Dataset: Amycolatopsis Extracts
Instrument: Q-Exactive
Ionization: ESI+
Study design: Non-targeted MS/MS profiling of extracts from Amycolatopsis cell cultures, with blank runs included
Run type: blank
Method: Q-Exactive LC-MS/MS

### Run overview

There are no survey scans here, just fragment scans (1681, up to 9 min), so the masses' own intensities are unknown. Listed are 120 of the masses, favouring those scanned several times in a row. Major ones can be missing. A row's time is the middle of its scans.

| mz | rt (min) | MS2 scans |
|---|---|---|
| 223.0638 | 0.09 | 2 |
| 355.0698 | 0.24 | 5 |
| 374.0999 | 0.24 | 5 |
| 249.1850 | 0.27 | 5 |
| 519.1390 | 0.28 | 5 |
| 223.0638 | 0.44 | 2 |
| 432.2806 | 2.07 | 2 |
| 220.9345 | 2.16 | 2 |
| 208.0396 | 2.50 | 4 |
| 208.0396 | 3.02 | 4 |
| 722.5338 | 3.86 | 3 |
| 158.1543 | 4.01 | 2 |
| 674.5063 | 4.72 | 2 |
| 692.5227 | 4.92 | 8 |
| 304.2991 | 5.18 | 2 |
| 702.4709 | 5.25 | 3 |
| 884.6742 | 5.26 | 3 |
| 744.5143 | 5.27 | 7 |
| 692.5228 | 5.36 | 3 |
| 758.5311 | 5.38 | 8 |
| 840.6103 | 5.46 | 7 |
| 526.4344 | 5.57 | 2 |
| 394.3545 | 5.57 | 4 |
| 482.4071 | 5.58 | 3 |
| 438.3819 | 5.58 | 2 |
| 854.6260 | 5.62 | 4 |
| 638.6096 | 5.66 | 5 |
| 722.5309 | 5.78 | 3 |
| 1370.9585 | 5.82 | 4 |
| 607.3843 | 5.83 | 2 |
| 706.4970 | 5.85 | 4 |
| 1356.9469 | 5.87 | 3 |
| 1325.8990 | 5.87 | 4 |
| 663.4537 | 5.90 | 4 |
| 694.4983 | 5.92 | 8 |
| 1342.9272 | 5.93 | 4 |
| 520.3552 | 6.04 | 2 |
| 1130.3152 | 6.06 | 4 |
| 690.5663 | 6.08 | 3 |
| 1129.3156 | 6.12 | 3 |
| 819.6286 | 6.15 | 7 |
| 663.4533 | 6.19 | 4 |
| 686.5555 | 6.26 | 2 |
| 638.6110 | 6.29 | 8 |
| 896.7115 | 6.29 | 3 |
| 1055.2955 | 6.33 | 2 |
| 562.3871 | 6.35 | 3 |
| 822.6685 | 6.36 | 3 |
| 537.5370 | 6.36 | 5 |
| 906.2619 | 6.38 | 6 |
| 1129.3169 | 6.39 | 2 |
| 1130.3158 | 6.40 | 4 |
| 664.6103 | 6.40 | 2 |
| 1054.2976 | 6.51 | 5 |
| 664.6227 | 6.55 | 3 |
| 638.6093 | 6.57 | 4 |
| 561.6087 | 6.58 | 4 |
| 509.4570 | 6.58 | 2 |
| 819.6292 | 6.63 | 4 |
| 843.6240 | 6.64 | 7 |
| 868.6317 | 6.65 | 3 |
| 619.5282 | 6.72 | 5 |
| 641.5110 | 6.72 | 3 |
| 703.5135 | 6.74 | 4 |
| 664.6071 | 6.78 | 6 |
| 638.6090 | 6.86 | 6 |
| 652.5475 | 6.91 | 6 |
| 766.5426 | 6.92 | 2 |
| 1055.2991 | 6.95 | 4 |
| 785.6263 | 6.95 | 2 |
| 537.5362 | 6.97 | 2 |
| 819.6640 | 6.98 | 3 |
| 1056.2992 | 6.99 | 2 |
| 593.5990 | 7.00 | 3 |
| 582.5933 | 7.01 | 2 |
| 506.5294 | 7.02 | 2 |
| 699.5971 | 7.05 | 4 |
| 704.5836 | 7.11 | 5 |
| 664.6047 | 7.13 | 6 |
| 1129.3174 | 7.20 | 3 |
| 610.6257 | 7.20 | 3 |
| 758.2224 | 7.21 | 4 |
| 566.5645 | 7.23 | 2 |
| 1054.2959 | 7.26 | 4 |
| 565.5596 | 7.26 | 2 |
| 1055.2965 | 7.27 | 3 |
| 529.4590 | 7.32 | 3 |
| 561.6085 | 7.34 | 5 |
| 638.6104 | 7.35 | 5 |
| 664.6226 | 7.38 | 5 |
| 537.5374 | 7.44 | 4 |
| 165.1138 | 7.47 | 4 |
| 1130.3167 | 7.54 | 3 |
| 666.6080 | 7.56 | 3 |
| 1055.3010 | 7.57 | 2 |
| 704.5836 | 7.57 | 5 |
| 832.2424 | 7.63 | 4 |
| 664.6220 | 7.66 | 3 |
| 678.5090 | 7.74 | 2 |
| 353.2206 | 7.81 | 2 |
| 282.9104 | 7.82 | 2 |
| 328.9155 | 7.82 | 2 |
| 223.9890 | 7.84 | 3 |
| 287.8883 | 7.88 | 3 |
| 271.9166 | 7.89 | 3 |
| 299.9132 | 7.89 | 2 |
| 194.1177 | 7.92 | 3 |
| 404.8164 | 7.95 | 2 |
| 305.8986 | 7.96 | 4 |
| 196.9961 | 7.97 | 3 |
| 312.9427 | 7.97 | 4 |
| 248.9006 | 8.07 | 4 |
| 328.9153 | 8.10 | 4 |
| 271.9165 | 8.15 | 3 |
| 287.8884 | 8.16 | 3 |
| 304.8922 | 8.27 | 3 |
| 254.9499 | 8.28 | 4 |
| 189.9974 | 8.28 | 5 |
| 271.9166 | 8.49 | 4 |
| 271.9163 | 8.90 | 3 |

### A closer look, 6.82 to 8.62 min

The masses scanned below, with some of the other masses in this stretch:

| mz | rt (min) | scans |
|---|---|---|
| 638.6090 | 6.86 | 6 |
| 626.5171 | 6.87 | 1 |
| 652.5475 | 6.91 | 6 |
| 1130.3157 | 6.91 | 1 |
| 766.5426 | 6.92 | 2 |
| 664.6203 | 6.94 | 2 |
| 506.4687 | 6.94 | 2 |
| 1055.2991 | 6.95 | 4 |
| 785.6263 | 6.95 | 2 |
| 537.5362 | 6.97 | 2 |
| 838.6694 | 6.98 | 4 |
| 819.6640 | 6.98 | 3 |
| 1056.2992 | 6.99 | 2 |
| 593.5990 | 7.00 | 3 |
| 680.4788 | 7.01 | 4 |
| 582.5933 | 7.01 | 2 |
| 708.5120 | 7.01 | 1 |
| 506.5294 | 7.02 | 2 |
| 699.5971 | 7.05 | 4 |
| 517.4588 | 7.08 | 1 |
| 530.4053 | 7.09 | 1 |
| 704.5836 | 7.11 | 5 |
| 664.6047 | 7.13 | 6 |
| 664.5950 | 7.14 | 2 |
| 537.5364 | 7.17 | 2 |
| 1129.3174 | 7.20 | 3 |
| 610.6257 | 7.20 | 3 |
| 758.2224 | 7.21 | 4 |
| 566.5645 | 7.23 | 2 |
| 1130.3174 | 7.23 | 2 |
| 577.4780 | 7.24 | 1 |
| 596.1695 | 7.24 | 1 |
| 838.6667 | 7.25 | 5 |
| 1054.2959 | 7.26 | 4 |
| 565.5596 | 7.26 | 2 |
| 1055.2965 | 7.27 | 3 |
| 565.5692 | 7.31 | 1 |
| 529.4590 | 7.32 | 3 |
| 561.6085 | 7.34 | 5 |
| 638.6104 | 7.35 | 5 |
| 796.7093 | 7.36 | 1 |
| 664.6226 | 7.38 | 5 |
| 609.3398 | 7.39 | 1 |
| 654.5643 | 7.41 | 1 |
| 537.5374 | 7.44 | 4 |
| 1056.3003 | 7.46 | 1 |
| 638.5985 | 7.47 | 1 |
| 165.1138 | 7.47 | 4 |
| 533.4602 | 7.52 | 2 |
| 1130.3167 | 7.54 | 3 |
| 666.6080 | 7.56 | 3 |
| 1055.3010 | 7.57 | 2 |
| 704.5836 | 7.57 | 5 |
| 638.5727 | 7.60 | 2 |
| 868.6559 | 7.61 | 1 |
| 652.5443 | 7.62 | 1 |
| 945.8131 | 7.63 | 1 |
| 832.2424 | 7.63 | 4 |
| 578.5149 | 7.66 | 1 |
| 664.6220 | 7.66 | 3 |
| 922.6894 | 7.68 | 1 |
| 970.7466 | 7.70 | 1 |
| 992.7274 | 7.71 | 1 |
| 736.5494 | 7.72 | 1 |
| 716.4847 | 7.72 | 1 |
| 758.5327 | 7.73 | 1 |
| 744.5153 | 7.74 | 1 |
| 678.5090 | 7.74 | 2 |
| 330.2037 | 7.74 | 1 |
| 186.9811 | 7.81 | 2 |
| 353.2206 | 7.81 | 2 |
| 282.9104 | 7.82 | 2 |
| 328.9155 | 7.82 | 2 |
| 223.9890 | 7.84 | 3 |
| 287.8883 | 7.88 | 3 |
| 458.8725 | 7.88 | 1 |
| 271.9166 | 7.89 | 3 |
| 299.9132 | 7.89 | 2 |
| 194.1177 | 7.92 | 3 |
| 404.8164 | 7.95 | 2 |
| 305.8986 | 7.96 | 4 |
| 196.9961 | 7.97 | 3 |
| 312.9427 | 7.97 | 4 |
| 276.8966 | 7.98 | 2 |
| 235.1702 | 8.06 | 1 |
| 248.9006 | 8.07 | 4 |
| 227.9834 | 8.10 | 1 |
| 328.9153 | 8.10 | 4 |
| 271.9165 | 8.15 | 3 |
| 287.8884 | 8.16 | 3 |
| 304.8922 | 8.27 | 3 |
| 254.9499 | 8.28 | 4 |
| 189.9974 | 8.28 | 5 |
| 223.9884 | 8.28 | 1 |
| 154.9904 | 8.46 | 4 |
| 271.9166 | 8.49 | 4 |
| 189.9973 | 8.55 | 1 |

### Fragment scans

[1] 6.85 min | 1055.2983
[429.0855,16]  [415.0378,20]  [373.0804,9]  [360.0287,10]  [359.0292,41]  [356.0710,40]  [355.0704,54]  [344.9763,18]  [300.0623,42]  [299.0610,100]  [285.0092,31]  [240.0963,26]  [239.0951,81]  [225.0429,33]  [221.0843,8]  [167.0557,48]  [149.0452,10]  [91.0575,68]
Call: Reads as siloxane background ion.

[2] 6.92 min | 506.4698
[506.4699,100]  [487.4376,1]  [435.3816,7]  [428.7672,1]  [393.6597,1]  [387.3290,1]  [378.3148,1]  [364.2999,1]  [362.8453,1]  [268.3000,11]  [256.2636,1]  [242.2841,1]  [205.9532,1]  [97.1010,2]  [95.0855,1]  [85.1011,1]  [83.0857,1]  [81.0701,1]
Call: Low-mass fragments fit 97.1010 C7H13+, 95.0855 C7H11+, 85.1011 C6H13+, 83.0857 C6H11+, 81.0701 C6H9+.

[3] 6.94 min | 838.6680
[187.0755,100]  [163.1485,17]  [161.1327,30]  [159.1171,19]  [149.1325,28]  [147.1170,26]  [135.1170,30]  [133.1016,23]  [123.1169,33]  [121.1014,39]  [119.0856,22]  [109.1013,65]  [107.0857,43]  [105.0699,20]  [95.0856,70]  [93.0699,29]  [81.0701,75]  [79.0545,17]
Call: Low-mass fragments fit 163.1485 C12H19+, 161.1327 C12H17+, 159.1171 C12H15+, 149.1325 C11H17+, 147.1170 C11H15+, 135.1170 C10H15+, 133.1016 C10H13+, 123.1169 C9H15+, 121.1014 C9H13+, 119.0856 C9H11+, 109.1013 C8H13+, 107.0857 C8H11+, 105.0699 C8H9+, 95.0856 C7H11+, 93.0699 C7H9+, 81.0701 C6H9+, 79.0545 C6H7+.

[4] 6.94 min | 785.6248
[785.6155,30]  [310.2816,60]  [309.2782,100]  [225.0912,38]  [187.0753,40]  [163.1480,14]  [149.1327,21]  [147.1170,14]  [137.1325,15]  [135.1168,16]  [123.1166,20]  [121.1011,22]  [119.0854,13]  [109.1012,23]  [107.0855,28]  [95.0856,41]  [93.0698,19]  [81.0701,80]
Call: Tentatively menaquinone-9, CC(C)=CCCC(C)=CCCC(C)=CCCC(C)=CCCC(C)=CCCC(C)=CCCC(C)=CCCC(C)=CCCC(C)=CCC1=C(C)C(=O)c2ccccc2C1=O or a related isomer (C56H80O2, [M+H]+).
Candidates for C56H80O2 [M+H]+, with the chance of each: 38% menaquinone-9, CC(C)=CCCC(C)=CCCC(C)=CCCC(C)=CCCC(C)=CCCC(C)=CCCC(C)=CCCC(C)=CCCC(C)=CCC1=C(C)C(=O)c2ccccc2C1=O; 62% none of these
Peak assignments: 81.0701: C6H9+; 93.0698: C7H9+; 95.0856: C7H11+; 107.0855: C8H11+; 109.1012: C8H13+; 119.0854: C9H11+; 121.1011: C9H13+; 123.1166: C9H15+; 135.1168: C10H15+; 137.1325: C10H17+; 147.1170: C11H15+; 149.1327: C11H17+; 163.1480: C12H19+; 187.0753: C12H11O2+; 225.0912: C15H13O2+; 309.2782: C20H37O2+; 785.6155: precursor

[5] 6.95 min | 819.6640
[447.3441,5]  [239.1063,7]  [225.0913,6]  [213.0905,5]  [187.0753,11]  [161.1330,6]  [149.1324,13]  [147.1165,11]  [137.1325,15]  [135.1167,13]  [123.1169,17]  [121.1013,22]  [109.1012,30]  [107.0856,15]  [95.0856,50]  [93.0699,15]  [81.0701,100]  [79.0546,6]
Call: Low-mass fragments fit 161.1330 C12H17+, 137.1325 C10H17+, 123.1169 C9H15+, 121.1013 C9H13+, 109.1012 C8H13+, 107.0856 C8H11+, 95.0856 C7H11+, 93.0699 C7H9+, 81.0701 C6H9+, 79.0546 C6H7+.

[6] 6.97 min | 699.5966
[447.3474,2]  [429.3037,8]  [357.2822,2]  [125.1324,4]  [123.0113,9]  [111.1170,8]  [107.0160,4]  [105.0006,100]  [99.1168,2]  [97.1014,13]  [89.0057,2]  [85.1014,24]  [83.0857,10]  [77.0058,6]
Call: Ion formula probably C42H83O5S+.
Candidates for C42H82O5S [M+H]+, with the chance of each: 23% octadecyl 3-(3-octadecoxy-3-oxopropyl)sulfinylpropanoate, CCCCCCCCCCCCCCCCCCOC(=O)CCS(=O)CCC(=O)OCCCCCCCCCCCCCCCCCC; 3% CC(C)CCCCCCCCCCCCCCCOC(=O)CC[S+]([O-])CCC(=O)OCCCCCCCCCCCCCCCC(C)C (in silico); 74% none of these
Peak assignments: 77.0058: C2H5OS+; 83.0857: C6H11+; 85.1014: C6H13+; 97.1014: C7H13+; 105.0006: C3H5O2S+; 107.0160: C3H7O2S+; 111.1170: C8H15+; 123.0113: C3H7O3S+; 429.3037: C24H45O4S+

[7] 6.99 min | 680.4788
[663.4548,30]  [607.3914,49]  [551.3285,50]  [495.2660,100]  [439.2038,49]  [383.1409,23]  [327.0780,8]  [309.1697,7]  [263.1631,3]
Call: Likely Tris(2,4-di-tert-butylphenyl)phosphate, CC(C)(C)c1ccc(OP(=O)(Oc2ccc(C(C)(C)C)cc2C(C)(C)C)Oc2ccc(C(C)(C)C)cc2C(C)(C)C)c(C(C)(C)C)c1 (C42H63O4P, [M+NH4]+). Likely class: Organic phosphoric acids and derivatives.
Candidates for C42H63O4P [M+NH4]+, with the chance of each: 84% Tris(2,4-di-tert-butylphenyl)phosphate, CC(C)(C)c1ccc(OP(=O)(Oc2ccc(C(C)(C)C)cc2C(C)(C)C)Oc2ccc(C(C)(C)C)cc2C(C)(C)C)c(C(C)(C)C)c1; 16% none of these
Peak assignments: 383.1409: C22H24O4P+; 439.2038: C26H32O4P+; 495.2660: C30H40O4P+; 551.3285: C34H48O4P+; 607.3914: C38H56O4P+ (C4H11N lost); 663.4548: C42H64O4P+ (NH3 lost)

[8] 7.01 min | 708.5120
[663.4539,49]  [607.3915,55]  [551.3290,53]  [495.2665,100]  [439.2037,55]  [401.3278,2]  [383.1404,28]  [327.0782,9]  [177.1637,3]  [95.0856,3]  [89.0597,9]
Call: Mass differences fit C2H7N to 663.4539. Low-mass fragments fit 89.0597 C4H9O2+.

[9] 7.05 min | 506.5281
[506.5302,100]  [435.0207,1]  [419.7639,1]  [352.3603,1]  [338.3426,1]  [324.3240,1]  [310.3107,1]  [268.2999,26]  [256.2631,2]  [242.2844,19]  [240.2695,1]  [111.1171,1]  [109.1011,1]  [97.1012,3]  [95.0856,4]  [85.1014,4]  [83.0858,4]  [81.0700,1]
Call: C34H68NO+; most likely C34H67NO as [M+H]+. No structure assigned.
Candidates for C34H67NO [M+H]+, with the chance of each: 28% N-[(Z)-octadec-9-enyl]hexadecanamide, CCCCCCCCC=CCCCCCCCCNC(=O)CCCCCCCCCCCCCCC; 16% N-hexadecyloctadec-9-enamide, CCCCCCCCC=CCCCCCCCC(=O)NCCCCCCCCCCCCCCCC; 56% none of these
Peak assignments: 81.0700: C6H9+; 83.0858: C6H11+; 85.1014: C6H13+; 95.0856: C7H11+; 97.1012: C7H13+; 111.1171: C8H15+; 240.2695: C16H34N+; 242.2844: C16H36N+; 256.2631: C16H34NO+; 268.2999: C18H38N+; 310.3107: C20H40NO+; 352.3603: C23H46NO+; 506.5302: precursor

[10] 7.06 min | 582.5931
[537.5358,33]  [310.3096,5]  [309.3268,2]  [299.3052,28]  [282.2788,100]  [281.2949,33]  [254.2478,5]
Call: Tentatively N-[2-(hexadecanoylamino)ethyl]octadecanamide, CCCCCCCCCCCCCCCCCC(=O)NCCNC(=O)CCCCCCCCCCCCCCC or a related isomer (C36H72N2O2, [M+NH4]+).
Peak assignments: 254.2478: C16H32NO+; 281.2949: C18H37N2+; 282.2788: C18H36NO+; 299.3052: C18H39N2O+; 310.3096: C20H40NO+; 537.5358: C34H69N2O2+ (C2H7N lost)

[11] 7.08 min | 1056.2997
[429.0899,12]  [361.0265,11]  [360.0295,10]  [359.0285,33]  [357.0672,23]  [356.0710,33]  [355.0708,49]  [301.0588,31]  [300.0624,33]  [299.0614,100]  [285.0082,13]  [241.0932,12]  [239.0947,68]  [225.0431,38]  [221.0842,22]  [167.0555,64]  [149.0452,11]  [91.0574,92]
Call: Reads as siloxane background ion.

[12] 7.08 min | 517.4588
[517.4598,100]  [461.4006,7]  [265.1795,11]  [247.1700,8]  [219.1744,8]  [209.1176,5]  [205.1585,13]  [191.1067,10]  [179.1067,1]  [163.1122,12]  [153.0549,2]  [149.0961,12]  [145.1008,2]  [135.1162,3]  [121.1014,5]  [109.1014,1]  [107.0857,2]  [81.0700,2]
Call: Ion formula probably C34H61O3+.
Peak assignments: 81.0700: C6H9+; 107.0857: C8H11+; 109.1014: C8H13+; 121.1014: C9H13+; 135.1162: C10H15+; 145.1008: C11H13+; 149.0961: C10H13O+; 153.0549: C8H9O3+; 163.1122: C11H15O+; 179.1067: C11H15O2+; 191.1067: C12H15O2+; 205.1585: C14H21O+; 209.1176: C12H17O3+; 219.1744: C15H23O+; 247.1700: C16H23O2+; 265.1795: C16H25O3+; 461.4006: C30H53O3+ (C4H8 lost); 517.4598: precursor

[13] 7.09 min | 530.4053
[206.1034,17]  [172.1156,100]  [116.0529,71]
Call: Ion formula probably C30H60NO2S2+.
Peak assignments: 116.0529: C5H10NS+; 172.1156: C9H18NS+; 206.1034: C9H20NS2+

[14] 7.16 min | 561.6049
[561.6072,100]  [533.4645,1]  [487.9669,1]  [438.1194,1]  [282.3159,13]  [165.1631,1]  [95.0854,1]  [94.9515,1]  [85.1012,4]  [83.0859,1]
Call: Ion formula probably C38H77N2+. A better scan would help confirm this.
Candidates for C38H76N2 [M+H]+, with the chance of each: 26% 1-heptadecyl-3-octadecyl-2H-imidazole, CCCCCCCCCCCCCCCCCCN1C=CN(CCCCCCCCCCCCCCCCC)C1; 4% 2-dodecyl-1-heptadecyl-3-hexyl-2H-imidazole, CCCCCCCCCCCCCCCCCN1C=CN(CCCCCC)C1CCCCCCCCCCCC; 70% none of these
Peak assignments: 83.0859: C6H11+; 85.1012: C6H13+; 95.0854: C7H11+; 165.1631: C12H21+; 282.3159: C19H40N+; 561.6072: precursor

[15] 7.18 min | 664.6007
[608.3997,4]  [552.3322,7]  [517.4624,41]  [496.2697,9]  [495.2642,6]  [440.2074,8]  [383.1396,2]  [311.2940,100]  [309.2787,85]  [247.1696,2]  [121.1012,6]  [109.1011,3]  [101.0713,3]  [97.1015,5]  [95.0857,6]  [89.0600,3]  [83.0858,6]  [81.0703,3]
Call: Formula candidates: C45H78NO2+, score 0.25. Low-mass fragments fit 121.1012 C9H13+, 97.1015 C7H13+, 95.0857 C7H11+, 83.0858 C6H11+.

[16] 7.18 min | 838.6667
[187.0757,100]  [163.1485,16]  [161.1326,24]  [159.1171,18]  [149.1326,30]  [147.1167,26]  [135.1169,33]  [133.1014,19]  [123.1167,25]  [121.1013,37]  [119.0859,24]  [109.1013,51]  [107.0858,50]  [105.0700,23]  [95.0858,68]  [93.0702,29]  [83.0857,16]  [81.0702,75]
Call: Low-mass fragments fit 163.1485 C12H19+, 161.1326 C12H17+, 159.1171 C12H15+, 149.1326 C11H17+, 135.1169 C10H15+, 133.1014 C10H13+, 121.1013 C9H13+, 119.0859 C9H11+, 109.1013 C8H13+, 107.0858 C8H11+, 105.0700 C8H9+, 95.0858 C7H11+, 93.0702 C7H9+, 83.0857 C6H11+, 81.0702 C6H9+.

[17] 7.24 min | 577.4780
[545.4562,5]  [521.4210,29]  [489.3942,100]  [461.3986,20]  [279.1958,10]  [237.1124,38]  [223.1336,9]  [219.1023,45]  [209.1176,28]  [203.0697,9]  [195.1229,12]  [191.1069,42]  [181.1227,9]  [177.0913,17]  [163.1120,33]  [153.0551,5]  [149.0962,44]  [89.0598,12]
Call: Formula candidates: C31H65N2O7+, score 0.18. Low-mass fragments fit 89.0598 C4H9O2+.

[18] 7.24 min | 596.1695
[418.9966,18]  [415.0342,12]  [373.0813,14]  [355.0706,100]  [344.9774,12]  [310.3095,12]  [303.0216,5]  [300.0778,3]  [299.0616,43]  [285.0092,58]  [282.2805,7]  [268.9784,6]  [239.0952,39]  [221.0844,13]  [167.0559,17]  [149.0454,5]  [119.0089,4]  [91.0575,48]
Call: Reads as siloxane background ion.

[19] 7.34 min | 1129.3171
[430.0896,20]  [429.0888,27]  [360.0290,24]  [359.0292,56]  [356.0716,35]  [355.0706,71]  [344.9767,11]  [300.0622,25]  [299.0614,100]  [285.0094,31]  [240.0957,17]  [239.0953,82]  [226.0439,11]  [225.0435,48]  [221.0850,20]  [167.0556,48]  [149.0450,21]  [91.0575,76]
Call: Reads as siloxane background ion.

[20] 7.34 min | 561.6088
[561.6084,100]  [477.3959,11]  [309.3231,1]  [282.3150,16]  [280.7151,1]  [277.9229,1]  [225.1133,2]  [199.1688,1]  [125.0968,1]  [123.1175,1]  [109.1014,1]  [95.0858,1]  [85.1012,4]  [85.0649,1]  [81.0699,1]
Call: Low-mass fragments fit 123.1175 C9H15+, 109.1014 C8H13+, 95.0858 C7H11+, 85.1012 C6H13+, 81.0699 C6H9+.

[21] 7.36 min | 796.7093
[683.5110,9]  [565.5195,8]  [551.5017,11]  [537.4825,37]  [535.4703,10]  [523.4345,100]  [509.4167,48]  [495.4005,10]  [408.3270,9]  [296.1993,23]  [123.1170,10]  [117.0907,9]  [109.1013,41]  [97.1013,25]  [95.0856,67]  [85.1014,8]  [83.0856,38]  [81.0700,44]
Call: Low-mass fragments fit 123.1170 C9H15+, 109.1013 C8H13+, 97.1013 C7H13+, 95.0856 C7H11+, 85.1014 C6H13+, 83.0856 C6H11+, 81.0700 C6H9+.

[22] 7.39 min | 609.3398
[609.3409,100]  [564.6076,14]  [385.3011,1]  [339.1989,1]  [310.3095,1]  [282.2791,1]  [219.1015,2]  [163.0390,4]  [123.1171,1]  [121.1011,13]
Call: Composition C34H50NaO8+; not identified further. Likely class: Benzene and substituted derivatives. Another ion of the same compound would help confirm this.
Peak assignments: 121.1011: C9H13+; 123.1171: C9H15+; 163.0390: C9H7O3+; 219.1015: C13H15O3+; 609.3409: precursor

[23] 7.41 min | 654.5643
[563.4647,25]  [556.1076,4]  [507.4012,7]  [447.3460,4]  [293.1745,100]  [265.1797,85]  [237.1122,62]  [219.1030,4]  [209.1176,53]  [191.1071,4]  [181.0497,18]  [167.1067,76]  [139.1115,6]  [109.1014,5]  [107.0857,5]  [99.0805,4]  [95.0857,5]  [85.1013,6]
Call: Ion formula probably C39H76NO6+.
Peak assignments: 85.1013: C6H13+; 95.0857: C7H11+; 99.0805: C6H11O+; 107.0857: C8H11+; 109.1014: C8H13+; 139.1115: C9H15O+; 167.1067: C10H15O2+; 181.0497: C9H9O4+; 191.1071: C12H15O2+; 209.1176: C12H17O3+; 219.1030: C13H15O3+; 237.1122: C13H17O4+; 265.1797: C16H25O3+; 293.1745: C17H25O4+

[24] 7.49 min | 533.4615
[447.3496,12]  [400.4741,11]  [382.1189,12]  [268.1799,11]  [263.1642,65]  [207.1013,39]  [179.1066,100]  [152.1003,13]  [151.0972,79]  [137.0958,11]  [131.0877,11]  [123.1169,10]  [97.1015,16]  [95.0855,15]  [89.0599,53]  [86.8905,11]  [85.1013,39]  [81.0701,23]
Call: Formula candidates: C31H65O4S+, score 0.83; C34H61O4+, score 0.11. The first would be C31H64O4S as [M+H]+. If C31H65O4S+: assigned ions: 447.3496 C25H51O4S+, 151.0972 C6H15O4+, 137.0958 C9H13O+, 131.0877 C7H15S+, 123.1169 C9H15+, 97.1015 C7H13+, 95.0855 C7H11+, 85.1013 C6H13+, 81.0701 C6H9+.

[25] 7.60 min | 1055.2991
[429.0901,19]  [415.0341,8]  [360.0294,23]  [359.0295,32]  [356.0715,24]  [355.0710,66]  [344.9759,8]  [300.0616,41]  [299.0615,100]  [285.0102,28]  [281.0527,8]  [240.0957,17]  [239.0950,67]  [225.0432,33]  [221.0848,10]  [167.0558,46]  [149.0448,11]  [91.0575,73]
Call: Reads as siloxane background ion.

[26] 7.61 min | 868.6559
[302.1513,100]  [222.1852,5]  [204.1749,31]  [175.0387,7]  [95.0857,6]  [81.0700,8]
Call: Low-mass fragments fit 95.0857 C7H11+, 81.0700 C6H9+.

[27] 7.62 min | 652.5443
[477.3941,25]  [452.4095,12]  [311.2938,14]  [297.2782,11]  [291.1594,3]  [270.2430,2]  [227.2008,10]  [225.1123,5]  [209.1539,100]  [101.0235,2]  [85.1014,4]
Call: Formula candidates: C39H75NO4P+, score 0.11.

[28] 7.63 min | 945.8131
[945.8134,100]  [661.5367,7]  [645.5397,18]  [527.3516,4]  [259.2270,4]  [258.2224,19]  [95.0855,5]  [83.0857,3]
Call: Low-mass fragments fit 95.0855 C7H11+, 83.0857 C6H11+.

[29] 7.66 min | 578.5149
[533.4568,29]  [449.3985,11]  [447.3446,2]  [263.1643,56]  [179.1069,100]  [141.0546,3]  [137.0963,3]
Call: Formula candidates: C36H68NO4+, score 0.75. If C36H68NO4+: assigned ions: 533.4568 C34H61O4+, 449.3985 C29H53O3+, 263.1643 C16H23O3+, 179.1069 C11H15O2+. Mass differences fit C2H7N to 533.4568.

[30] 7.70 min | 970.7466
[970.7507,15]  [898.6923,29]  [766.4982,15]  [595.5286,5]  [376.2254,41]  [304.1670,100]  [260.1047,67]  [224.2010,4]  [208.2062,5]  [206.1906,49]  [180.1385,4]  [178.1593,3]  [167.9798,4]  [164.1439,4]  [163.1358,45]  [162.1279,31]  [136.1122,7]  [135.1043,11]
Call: Low-mass fragments fit 162.1279 C11H16N+, 136.1122 C9H14N+.

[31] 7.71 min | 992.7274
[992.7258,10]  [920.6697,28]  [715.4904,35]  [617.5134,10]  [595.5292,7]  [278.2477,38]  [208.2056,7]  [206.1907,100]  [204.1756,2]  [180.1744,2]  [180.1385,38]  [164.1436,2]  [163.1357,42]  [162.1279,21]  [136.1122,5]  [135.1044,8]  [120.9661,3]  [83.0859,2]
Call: Low-mass fragments fit 162.1279 C11H16N+, 136.1122 C9H14N+.

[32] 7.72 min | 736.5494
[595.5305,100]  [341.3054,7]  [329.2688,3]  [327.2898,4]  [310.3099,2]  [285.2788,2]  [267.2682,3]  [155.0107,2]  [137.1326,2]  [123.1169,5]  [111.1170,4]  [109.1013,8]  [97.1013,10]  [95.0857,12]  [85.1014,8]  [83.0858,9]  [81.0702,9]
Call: Ion formula probably C39H79NO9P+. Another ion of the same compound would help confirm this.
Peak assignments: 81.0702: C6H9+; 83.0858: C6H11+; 85.1014: C6H13+; 95.0857: C7H11+; 97.1013: C7H13+; 109.1013: C8H13+; 111.1170: C8H15+; 123.1169: C9H15+; 327.2898: C20H39O3+; 341.3054: C21H41O3+; 595.5305: C37H71O5+

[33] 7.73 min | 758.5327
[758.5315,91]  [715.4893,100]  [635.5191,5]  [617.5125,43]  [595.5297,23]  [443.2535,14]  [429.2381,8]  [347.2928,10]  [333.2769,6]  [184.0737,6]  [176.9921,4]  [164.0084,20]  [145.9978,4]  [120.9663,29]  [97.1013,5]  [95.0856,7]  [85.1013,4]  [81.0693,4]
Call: Ion formula probably C39H78NNaO9P+. Likely class: Glycerophospholipids. A better scan would help confirm this.
Peak assignments: 81.0693: C6H9+; 85.1013: C6H13+; 95.0856: C7H11+; 97.1013: C7H13+; 145.9978: C2H6NNaO3P+; 164.0084: C2H8NNaO4P+; 176.9921: C3H7NaO5P+; 429.2381: C20H39NaO6P+; 443.2535: C21H41NaO6P+; 617.5125: C37H70NaO5+; 715.4893: C37H73NaO9P+ (C2H5N lost); 758.5315: precursor

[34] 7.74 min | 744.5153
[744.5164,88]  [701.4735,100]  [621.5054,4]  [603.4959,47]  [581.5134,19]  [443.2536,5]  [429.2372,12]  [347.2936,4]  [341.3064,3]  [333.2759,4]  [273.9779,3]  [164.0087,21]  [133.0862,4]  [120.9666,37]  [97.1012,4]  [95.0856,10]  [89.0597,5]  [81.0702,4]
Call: Tentatively the lipid PE 33:0;O (C38H76NO9P, [M+Na]+).
Peak assignments: 81.0702: C6H9+; 95.0856: C7H11+; 97.1012: C7H13+; 164.0087: C2H8NNaO4P+; 429.2372: C20H39NaO6P+; 443.2536: C21H41NaO6P+; 603.4959: C36H68NaO5+; 701.4735: C36H71NaO9P+ (C2H5N lost); 744.5164: precursor

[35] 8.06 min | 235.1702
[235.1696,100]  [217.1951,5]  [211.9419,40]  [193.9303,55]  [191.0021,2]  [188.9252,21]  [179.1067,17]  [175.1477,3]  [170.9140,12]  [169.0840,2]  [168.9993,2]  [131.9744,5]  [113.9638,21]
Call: Ion formula probably C15H23O2+. This spectrum alone may not be enough to confirm it. Much of the strong signal is not assigned to this ion.

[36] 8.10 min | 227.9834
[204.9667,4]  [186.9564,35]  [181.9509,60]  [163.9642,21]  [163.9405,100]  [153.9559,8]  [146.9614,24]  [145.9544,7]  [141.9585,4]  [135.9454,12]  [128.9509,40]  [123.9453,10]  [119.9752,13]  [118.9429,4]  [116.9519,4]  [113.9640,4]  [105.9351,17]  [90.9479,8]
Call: Reads as inorganic or metal-containing ion.

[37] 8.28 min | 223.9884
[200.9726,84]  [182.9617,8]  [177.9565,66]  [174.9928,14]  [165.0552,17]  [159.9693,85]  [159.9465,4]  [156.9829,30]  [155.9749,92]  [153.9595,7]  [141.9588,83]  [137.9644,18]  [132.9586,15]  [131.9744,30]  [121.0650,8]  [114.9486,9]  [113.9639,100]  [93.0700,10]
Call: Reads as inorganic or metal-containing ion.

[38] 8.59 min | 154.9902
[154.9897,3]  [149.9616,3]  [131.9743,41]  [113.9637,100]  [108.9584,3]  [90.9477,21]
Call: Reads as inorganic or metal-containing ion.

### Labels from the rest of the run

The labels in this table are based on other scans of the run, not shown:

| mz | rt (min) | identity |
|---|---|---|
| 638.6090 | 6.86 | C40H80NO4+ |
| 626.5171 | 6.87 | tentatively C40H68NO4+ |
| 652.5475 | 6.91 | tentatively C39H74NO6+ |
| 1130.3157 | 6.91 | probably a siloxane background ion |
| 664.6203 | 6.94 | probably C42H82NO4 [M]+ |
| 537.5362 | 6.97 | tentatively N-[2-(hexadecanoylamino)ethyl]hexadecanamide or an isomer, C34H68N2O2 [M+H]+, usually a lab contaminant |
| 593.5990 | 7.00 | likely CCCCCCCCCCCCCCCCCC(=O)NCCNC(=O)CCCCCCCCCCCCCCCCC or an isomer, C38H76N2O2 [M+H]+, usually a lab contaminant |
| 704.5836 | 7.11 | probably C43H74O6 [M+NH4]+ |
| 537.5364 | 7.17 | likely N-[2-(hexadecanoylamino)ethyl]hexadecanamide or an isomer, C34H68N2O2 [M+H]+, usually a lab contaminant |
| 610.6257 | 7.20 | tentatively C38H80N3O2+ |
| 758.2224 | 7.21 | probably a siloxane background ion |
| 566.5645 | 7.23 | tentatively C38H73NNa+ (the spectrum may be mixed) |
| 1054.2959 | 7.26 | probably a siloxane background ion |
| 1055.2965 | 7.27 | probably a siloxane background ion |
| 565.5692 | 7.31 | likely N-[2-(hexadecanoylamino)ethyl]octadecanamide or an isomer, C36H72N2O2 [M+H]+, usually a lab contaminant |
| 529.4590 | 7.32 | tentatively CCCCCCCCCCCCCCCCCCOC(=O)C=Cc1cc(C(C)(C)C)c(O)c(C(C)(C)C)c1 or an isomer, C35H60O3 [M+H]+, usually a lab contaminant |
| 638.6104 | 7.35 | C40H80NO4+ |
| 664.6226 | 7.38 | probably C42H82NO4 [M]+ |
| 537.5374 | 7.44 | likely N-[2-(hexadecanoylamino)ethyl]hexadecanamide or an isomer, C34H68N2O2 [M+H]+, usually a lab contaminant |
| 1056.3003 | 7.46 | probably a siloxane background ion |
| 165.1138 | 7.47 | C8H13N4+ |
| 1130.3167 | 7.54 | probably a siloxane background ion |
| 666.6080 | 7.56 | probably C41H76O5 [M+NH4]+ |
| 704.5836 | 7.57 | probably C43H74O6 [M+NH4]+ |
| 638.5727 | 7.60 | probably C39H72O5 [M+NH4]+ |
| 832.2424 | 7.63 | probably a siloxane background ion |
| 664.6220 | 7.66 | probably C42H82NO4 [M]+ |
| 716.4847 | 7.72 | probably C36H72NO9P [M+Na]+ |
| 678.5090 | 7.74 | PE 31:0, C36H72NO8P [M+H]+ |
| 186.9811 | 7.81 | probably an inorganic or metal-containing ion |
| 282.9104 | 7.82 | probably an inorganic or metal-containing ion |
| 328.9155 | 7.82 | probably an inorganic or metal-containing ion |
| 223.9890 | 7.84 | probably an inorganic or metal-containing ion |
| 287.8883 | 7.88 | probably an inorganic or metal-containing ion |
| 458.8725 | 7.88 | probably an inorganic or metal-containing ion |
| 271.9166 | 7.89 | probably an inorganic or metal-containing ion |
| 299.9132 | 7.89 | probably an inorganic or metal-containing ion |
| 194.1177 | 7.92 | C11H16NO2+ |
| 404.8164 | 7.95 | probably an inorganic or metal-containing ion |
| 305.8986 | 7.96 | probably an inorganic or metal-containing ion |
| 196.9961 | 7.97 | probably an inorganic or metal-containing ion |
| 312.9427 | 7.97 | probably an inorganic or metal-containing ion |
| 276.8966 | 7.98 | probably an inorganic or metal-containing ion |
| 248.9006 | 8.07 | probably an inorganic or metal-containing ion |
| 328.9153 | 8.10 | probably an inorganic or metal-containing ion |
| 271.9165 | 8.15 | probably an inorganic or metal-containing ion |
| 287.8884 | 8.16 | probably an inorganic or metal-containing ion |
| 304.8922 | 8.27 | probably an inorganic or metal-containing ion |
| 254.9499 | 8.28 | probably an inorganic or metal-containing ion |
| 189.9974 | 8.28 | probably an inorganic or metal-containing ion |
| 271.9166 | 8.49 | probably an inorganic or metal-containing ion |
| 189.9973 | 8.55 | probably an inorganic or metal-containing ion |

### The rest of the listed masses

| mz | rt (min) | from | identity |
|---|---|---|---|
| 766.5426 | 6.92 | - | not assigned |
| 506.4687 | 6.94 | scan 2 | not assigned |
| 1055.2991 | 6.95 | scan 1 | probably a siloxane background ion |
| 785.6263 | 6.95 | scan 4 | tentatively menaquinone-9 or an isomer, C56H80O2 [M+H]+ |
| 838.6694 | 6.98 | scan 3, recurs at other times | not assigned (perhaps background, or a peak's tail) |
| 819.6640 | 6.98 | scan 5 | not assigned |
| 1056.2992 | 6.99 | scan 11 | probably a siloxane background ion |
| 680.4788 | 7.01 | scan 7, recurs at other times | likely Tris(2,4-di-tert-butylphenyl)phosphate, C42H63O4P [M+NH4]+, usually a lab contaminant (perhaps background, or a peak's tail) |
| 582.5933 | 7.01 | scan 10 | tentatively N-[2-(hexadecanoylamino)ethyl]octadecanamide or an isomer, C36H72N2O2 [M+NH4]+, usually a lab contaminant |
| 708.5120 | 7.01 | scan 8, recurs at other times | not assigned (perhaps background, or a peak's tail) |
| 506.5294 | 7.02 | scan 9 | probably C34H67NO [M+H]+ |
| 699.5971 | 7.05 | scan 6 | tentatively C42H83O5S+ |
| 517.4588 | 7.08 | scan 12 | tentatively C34H61O3+ |
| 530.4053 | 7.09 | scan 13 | tentatively C30H60NO2S2+ |
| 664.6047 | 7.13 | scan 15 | not assigned |
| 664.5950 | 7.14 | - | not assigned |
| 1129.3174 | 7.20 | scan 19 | probably a siloxane background ion |
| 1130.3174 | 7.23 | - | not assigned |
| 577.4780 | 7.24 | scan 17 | not assigned |
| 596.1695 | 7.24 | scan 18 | probably a siloxane background ion |
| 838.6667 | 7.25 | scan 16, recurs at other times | not assigned (perhaps background, or a peak's tail) |
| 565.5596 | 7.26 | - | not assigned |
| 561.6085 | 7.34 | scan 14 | tentatively C38H77N2+ |
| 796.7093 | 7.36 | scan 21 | not assigned |
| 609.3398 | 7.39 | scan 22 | probably C34H50NaO8+ |
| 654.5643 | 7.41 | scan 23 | tentatively C39H76NO6+ |
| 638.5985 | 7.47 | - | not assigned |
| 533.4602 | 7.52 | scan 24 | not assigned |
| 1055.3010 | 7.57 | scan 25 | probably a siloxane background ion |
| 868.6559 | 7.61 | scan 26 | not assigned |
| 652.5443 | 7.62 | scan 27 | not assigned |
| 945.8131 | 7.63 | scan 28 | not assigned |
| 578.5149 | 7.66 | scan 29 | not assigned |
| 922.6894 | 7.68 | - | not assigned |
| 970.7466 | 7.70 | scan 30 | not assigned |
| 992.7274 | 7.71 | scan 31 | not assigned |
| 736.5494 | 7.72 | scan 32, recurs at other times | tentatively C39H79NO9P+ (perhaps background, or a peak's tail) |
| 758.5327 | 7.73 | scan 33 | tentatively C39H78NNaO9P+ |
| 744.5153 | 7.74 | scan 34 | tentatively PE 33:0;O, C38H76NO9P [M+Na]+ |
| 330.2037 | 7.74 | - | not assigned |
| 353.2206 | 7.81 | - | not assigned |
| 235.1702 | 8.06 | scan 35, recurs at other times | tentatively C15H23O2+ (the spectrum may be mixed) (perhaps background, or a peak's tail) |
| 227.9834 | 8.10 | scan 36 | probably an inorganic or metal-containing ion |
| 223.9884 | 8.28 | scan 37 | probably an inorganic or metal-containing ion |
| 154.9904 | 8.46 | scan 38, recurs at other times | probably an inorganic or metal-containing ion (perhaps background, or a peak's tail) |